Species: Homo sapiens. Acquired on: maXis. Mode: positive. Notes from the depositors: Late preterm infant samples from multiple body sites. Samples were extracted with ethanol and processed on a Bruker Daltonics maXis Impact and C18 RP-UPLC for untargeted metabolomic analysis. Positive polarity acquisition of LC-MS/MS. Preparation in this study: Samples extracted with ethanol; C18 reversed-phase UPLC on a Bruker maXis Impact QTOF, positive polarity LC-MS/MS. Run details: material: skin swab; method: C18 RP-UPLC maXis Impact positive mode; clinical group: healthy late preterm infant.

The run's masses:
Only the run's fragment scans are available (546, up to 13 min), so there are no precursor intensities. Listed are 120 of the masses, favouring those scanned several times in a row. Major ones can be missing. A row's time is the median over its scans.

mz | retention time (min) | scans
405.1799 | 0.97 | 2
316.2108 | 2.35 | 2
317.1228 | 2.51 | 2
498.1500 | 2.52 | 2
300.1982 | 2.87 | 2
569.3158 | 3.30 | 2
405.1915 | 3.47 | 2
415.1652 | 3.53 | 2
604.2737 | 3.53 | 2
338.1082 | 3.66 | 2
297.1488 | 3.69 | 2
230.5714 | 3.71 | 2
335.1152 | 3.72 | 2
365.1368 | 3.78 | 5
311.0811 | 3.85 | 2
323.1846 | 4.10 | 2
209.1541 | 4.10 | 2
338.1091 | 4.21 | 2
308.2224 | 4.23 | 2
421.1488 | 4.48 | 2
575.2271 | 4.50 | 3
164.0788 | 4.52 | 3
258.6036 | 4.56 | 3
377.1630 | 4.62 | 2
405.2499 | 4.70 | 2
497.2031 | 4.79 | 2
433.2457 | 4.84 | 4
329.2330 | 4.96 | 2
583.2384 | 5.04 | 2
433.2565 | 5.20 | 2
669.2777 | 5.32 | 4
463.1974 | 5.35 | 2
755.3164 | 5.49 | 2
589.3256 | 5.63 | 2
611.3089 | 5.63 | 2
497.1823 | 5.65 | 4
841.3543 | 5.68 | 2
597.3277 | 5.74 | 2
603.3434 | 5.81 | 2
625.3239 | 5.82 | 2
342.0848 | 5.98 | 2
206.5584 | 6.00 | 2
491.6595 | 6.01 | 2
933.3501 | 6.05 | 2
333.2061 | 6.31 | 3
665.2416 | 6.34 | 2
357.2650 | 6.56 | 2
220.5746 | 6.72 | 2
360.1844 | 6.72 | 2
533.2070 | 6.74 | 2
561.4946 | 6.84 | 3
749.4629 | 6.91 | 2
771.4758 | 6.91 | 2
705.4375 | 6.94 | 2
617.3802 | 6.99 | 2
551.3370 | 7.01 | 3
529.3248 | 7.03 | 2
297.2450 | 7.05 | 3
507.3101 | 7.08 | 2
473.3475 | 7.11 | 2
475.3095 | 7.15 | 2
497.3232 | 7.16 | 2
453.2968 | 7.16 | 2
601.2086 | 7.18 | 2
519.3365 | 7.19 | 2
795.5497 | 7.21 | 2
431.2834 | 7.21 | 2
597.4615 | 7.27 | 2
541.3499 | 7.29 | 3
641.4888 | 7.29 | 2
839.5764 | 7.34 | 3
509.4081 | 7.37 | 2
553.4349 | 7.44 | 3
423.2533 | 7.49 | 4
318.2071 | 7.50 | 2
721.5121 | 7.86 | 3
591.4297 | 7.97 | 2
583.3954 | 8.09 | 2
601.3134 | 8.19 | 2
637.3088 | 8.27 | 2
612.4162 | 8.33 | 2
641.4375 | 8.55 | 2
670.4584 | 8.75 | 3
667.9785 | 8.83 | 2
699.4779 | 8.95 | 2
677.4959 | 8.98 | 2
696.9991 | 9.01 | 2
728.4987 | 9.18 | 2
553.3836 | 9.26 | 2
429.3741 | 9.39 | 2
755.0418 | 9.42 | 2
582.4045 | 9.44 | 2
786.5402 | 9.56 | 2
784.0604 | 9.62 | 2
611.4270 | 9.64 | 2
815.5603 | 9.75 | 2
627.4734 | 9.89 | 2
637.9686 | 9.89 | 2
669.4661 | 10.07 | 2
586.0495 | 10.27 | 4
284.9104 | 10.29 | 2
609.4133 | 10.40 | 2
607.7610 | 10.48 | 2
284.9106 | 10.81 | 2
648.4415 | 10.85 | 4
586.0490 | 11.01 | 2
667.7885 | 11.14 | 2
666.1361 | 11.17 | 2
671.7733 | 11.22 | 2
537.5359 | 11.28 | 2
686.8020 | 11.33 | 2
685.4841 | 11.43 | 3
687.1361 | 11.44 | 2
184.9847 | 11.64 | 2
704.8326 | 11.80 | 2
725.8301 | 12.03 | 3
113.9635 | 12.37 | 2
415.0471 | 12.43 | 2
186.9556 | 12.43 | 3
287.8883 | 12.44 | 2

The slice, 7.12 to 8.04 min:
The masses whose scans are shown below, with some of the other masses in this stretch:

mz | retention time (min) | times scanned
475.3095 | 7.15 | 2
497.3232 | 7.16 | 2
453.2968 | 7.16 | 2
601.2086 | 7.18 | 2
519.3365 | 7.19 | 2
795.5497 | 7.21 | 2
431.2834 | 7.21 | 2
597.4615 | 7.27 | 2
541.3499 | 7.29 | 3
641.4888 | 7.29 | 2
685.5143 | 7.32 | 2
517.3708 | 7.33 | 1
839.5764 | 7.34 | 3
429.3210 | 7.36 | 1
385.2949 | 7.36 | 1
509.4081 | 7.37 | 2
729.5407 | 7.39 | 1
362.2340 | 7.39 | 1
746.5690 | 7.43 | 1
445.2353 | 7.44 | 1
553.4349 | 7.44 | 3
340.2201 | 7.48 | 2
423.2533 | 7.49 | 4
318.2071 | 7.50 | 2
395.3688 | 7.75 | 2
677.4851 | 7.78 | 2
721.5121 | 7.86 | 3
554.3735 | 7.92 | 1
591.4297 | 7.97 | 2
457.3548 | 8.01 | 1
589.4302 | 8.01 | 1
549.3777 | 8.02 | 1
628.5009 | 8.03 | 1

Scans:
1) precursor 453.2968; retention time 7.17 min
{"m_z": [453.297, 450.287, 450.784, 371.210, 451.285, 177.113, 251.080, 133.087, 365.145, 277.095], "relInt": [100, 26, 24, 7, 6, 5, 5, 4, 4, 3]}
Best ion formula, uncertain: C27H42NaO4+. Another ion of the same compound would help confirm this.

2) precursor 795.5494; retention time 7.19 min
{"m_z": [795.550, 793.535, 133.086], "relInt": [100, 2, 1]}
Best ion formula, uncertain: C39H80NaO14+. Another ion of the same compound would help confirm this.

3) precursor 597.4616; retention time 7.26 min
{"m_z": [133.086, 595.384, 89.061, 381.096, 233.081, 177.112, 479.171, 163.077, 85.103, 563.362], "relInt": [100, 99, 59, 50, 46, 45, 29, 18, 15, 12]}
Best ion formula, uncertain: C31H65O10+. A better scan would help confirm this.

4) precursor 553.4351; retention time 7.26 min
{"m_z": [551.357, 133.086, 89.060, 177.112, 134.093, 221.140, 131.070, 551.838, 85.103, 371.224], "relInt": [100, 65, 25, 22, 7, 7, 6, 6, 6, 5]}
Ion C29H61O9+, likely [M+H]+ of C29H60O9; structure open. Likely class: Organooxygen compounds.
Ranked candidates for C29H60O9 [M+H]+:
- CCCCCCCCCCCCCOCCOCCOCCOCCOCCOCCOCCOCCO (0.24)
- other (0.76)
Peaks:
- 85.103: C6H13+
- 89.060: C4H9O2+
- 131.070: C6H11O3+
- 133.086: C6H13O3+
- 177.112: C8H17O4+
- 221.140: C10H21O5+
- 371.224: C16H35O9+ loss of C13H26

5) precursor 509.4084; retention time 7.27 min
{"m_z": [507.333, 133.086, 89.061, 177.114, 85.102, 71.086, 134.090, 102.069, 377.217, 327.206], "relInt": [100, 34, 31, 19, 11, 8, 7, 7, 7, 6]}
Composition C27H57O8+; not identified further. A better scan would help confirm this.

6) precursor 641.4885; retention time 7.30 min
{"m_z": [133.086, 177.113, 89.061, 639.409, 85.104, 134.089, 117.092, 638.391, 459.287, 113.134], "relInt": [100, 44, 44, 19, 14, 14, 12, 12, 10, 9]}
Ion C33H69O11+, likely [M+H]+ of C33H68O11; structure open. Likely class: Organooxygen compounds. A better scan would help confirm this.
Ranked candidates for C33H68O11 [M+H]+:
- C13-Alcohol-10-ethoxylate, CCCCCCCCCCCCCOCCOCCOCCOCCOCCOCCOCCOCCOCCOCCO (0.27)
- other (0.73)
Peaks:
- 89.061: C4H9O2+
- 113.134: C8H17+
- 117.092: C6H13O2+
- 133.086: C6H13O3+
- 177.113: C8H17O4+

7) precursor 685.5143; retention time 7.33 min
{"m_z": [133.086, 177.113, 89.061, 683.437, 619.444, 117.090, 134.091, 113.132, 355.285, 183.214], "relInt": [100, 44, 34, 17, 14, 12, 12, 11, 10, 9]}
Ion C35H73O12+, likely [M+H]+ of C35H72O12; structure open. Likely class: Organooxygen compounds.
Ranked candidates for C35H72O12 [M+H]+:
- CCCCCCCCCCCCCOCCOCCOCCOCCOCCOCCOCCOCCOCCOCCOCCO (0.42)
- CC(C)CCCCCCCCCCOCCOCCOCCOCCOCCOCCOCCOCCOCCOCCOCCO (0.05)
- other (0.53)
Peaks:
- 89.061: C4H9O2+
- 113.132: C8H17+
- 117.090: C6H13O2+
- 133.086: C6H13O3+
- 177.113: C8H17O4+
- 355.285: C21H39O4+
- 619.444: C33H63O10+

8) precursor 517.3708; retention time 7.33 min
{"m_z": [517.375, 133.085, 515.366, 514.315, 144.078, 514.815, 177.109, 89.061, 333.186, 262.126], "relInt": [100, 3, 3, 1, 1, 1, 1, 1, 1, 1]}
[M+Na]+ of C26H54O8; probably Dodecylheptaglycol, CCCCCCCCCCCCOCCOCCOCCOCCOCCOCCOCCO or a near isomer.

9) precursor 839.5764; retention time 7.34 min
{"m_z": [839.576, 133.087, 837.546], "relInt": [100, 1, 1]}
Best ion formula, uncertain: C41H84NaO15+. A better scan would help confirm this.
Ranked candidates for C41H84O15 [M+Na]+:
- CCCCCCCCCCCCCOCCOCCOCCOCCOCCOCCOCCOCCOCCOCCOCCOCCOCCOCCO (0.29)
- CC(C)CCCCCCCCCCOCCOCCOCCOCCOCCOCCOCCOCCOCCOCCOCCOCCOCCOCCO (0.03)
- other (0.68)
Peaks:
- 133.087: C6H13O3+
- 839.576: C41H84NaO15+ precursor

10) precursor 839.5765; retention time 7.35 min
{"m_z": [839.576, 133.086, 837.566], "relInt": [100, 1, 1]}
Best ion formula, uncertain: C41H84NaO15+. A better scan would help confirm this.
Ranked candidates for C41H84O15 [M+Na]+:
- CCCCCCCCCCCCCOCCOCCOCCOCCOCCOCCOCCOCCOCCOCCOCCOCCOCCOCCO (0.29)
- CC(C)CCCCCCCCCCOCCOCCOCCOCCOCCOCCOCCOCCOCCOCCOCCOCCOCCOCCO (0.03)
- other (0.68)
Peaks:
- 133.086: C6H13O3+
- 839.576: C41H84NaO15+ precursor

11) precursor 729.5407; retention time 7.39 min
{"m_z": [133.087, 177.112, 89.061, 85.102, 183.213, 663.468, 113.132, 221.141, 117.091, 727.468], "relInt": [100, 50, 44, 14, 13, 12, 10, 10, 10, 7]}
[M+H]+ of C37H76O13; a weak lead is CCCCCCCCCCCCCOCCOCCOCCOCCOCCOCCOCCOCCOCCOCCOCCOCCO or something close to it. Likely class: Organooxygen compounds.
Ranked candidates for C37H76O13 [M+H]+:
- CCCCCCCCCCCCCOCCOCCOCCOCCOCCOCCOCCOCCOCCOCCOCCOCCO (0.36)
- CC(C)CCCCCCCCCCOCCOCCOCCOCCOCCOCCOCCOCCOCCOCCOCCOCCO (0.06)
- CCCCCCC(CCCCC)COCCOCCOCCOCCOCCOCCOCCOCCOCCOCCOCCOCCO (0.05)
- CCCCCCCC(CCCCC)OCCOCCOCCOCCOCCOCCOCCOCCOCCOCCOCCOCCO (0.04)
- other (0.49)
Peaks:
- 85.102: C6H13+
- 89.061: C4H9O2+
- 113.132: C8H17+
- 117.091: C6H13O2+
- 133.087: C6H13O3+
- 177.112: C8H17O4+
- 221.141: C10H21O5+
- 663.468: C35H67O11+

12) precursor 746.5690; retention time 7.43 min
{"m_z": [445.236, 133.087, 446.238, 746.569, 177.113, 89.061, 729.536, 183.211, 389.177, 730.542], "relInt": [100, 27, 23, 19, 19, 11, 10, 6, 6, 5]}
Comes out with scan 11, and the two masses fit one molecule, C37H76O13, as [M+H]+ there and [M+NH4]+ here. The ion is then C37H80NO13+.

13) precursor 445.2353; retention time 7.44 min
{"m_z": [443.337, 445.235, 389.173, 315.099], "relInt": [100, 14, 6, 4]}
Best ion formula, uncertain: C20H39NaO7P+. A better scan would help confirm this. Much of the strong signal is not assigned to this ion.

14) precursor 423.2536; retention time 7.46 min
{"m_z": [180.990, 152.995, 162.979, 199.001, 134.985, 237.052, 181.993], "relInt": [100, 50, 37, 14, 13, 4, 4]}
[M+H]+ of C20H39O7P; best candidate, uncertain: dibutyl 2-dibutoxyphosphorylbutanedioate, CCCCOC(=O)CC(C(=O)OCCCC)P(=O)(OCCCC)OCCCC. A better scan would help confirm this.
Ranked candidates for C20H39O7P [M+H]+:
- dibutyl 2-dibutoxyphosphorylbutanedioate, CCCCOC(=O)CC(C(=O)OCCCC)P(=O)(OCCCC)OCCCC (0.57)
- other (0.43)
Peaks:
- 134.985: C3H4O4P+
- 152.995: C3H6O5P+
- 162.979: C4H4O5P+
- 180.990: C4H6O6P+
- 237.052: C8H14O6P+ loss of C12H26O

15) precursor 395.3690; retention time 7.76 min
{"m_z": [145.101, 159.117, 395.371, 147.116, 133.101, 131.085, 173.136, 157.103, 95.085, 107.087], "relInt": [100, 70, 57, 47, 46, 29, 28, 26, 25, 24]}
Ion C29H47+, likely [M+H-2H2O]+ of C29H50O2; structure open. Likely class: Steroids and steroid derivatives.
Peaks:
- 95.085: C7H11+
- 107.087: C8H11+
- 131.085: C10H11+
- 133.101: C10H13+
- 145.101: C11H13+
- 147.116: C11H15+
- 157.103: C12H13+
- 159.117: C12H15+
- 395.371: C29H47+ precursor

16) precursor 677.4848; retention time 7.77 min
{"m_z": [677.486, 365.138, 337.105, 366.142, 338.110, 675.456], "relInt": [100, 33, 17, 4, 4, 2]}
Best ion formula, uncertain: C34H70NaO11+. Another ion of the same compound would help confirm this.

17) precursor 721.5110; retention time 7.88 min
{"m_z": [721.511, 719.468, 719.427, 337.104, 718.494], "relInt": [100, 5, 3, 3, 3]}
Best ion formula, uncertain: C36H74NaO12+. Another ion of the same compound would help confirm this.

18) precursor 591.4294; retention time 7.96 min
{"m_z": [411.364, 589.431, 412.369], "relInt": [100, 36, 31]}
Ion C35H59O7+, likely [M+H]+ of C35H58O7; structure open. A better scan would help confirm this.
Ranked candidates for C35H58O7 [M+H]+:
- CCC(CCC(C)C1CCC2C3C(=O)C=C4CC(OC5OC(CO)C(O)C(O)C5O)CCC4(C)C3CCC12C)C(C)C (0.38)
- other (0.62)
Peaks:
- 411.364: C29H47O+ loss of C6H12O6

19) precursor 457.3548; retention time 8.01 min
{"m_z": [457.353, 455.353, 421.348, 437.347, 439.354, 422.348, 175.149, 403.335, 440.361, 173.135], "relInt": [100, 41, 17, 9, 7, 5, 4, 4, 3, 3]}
Best ion formula, uncertain: C30H47O3+. The selected precursor is its M+2 isotope peak.

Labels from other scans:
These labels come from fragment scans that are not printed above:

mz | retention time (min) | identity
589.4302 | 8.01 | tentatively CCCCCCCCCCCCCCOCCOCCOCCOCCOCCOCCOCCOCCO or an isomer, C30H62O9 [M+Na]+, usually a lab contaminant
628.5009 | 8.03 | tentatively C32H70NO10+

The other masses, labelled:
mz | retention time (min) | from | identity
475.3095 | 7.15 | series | probably an ethoxylated polymer, in a series with steps of C2H4O
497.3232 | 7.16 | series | probably an ethoxylated polymer, in a series with steps of C2H4O
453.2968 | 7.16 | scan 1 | tentatively C27H42NaO4+, in a PEG-type series, so probably a contaminant
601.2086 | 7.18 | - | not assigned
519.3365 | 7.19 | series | probably an ethoxylated polymer, in a series with steps of C2H4O
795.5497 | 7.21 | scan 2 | tentatively C39H80NaO14+
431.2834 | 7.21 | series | probably an ethoxylated polymer, in a series with steps of C2H4O
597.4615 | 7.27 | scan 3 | tentatively C31H65O10+, in a PEG-type series, so probably a contaminant
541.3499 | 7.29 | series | probably an ethoxylated polymer, in a series with steps of C2H4O
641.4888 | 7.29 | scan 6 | probably C33H68O11 [M+H]+, in a PEG-type series, so probably a contaminant
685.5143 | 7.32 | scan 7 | probably C35H72O12 [M+H]+, in a PEG-type series, so probably a contaminant
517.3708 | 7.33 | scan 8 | likely Dodecylheptaglycol or an isomer, C26H54O8 [M+Na]+, usually a lab contaminant
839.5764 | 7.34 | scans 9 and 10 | tentatively C41H84NaO15+
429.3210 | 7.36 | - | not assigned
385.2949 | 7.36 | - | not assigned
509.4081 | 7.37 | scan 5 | probably C27H57O8+, in a PEG-type series, so probably a contaminant
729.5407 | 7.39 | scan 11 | tentatively CCCCCCCCCCCCCOCCOCCOCCOCCOCCOCCOCCOCCOCCOCCOCCOCCO or an isomer, C37H76O13 [M+H]+, usually a lab contaminant
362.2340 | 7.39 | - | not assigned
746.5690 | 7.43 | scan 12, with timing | probably [M+NH4]+ of the molecule that gives 729.5407 (C37H76O13), usually a lab contaminant
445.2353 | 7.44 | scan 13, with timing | probably [M+Na]+ of the molecule that gives 423.2533 (tentatively dibutyl 2-dibutoxyphosphorylbutanedioate), usually a lab contaminant
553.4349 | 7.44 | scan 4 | probably C29H60O9 [M+H]+, in a PEG-type series, so probably a contaminant
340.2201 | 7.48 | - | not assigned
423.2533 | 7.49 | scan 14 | tentatively dibutyl 2-dibutoxyphosphorylbutanedioate, C20H39O7P [M+H]+, usually a lab contaminant
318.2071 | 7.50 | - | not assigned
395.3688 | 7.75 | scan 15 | probably C29H50O2 [M+H-2H2O]+
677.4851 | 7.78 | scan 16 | tentatively C34H70NaO11+
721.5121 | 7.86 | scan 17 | tentatively C36H74NaO12+
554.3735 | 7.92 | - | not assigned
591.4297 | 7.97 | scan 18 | probably C35H58O7 [M+H]+
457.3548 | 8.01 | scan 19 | perhaps an isotope peak of C30H47O3+
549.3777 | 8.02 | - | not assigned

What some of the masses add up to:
- At 7.39 min, 2 masses probably come from one molecule, tentatively CCCCCCCCCCCCCOCCOCCOCCOCCOCCOCCOCCOCCOCCOCCOCCOCCO or an isomer (C37H76O13), usually a lab contaminant: 729.5407 [M+H]+ and 746.5690 [M+NH4]+.
- At 7.49 min, 2 masses probably come from one molecule, tentatively dibutyl 2-dibutoxyphosphorylbutanedioate (C20H39O7P), usually a lab contaminant: 423.2533 [M+H]+ and 445.2353 [M+Na]+.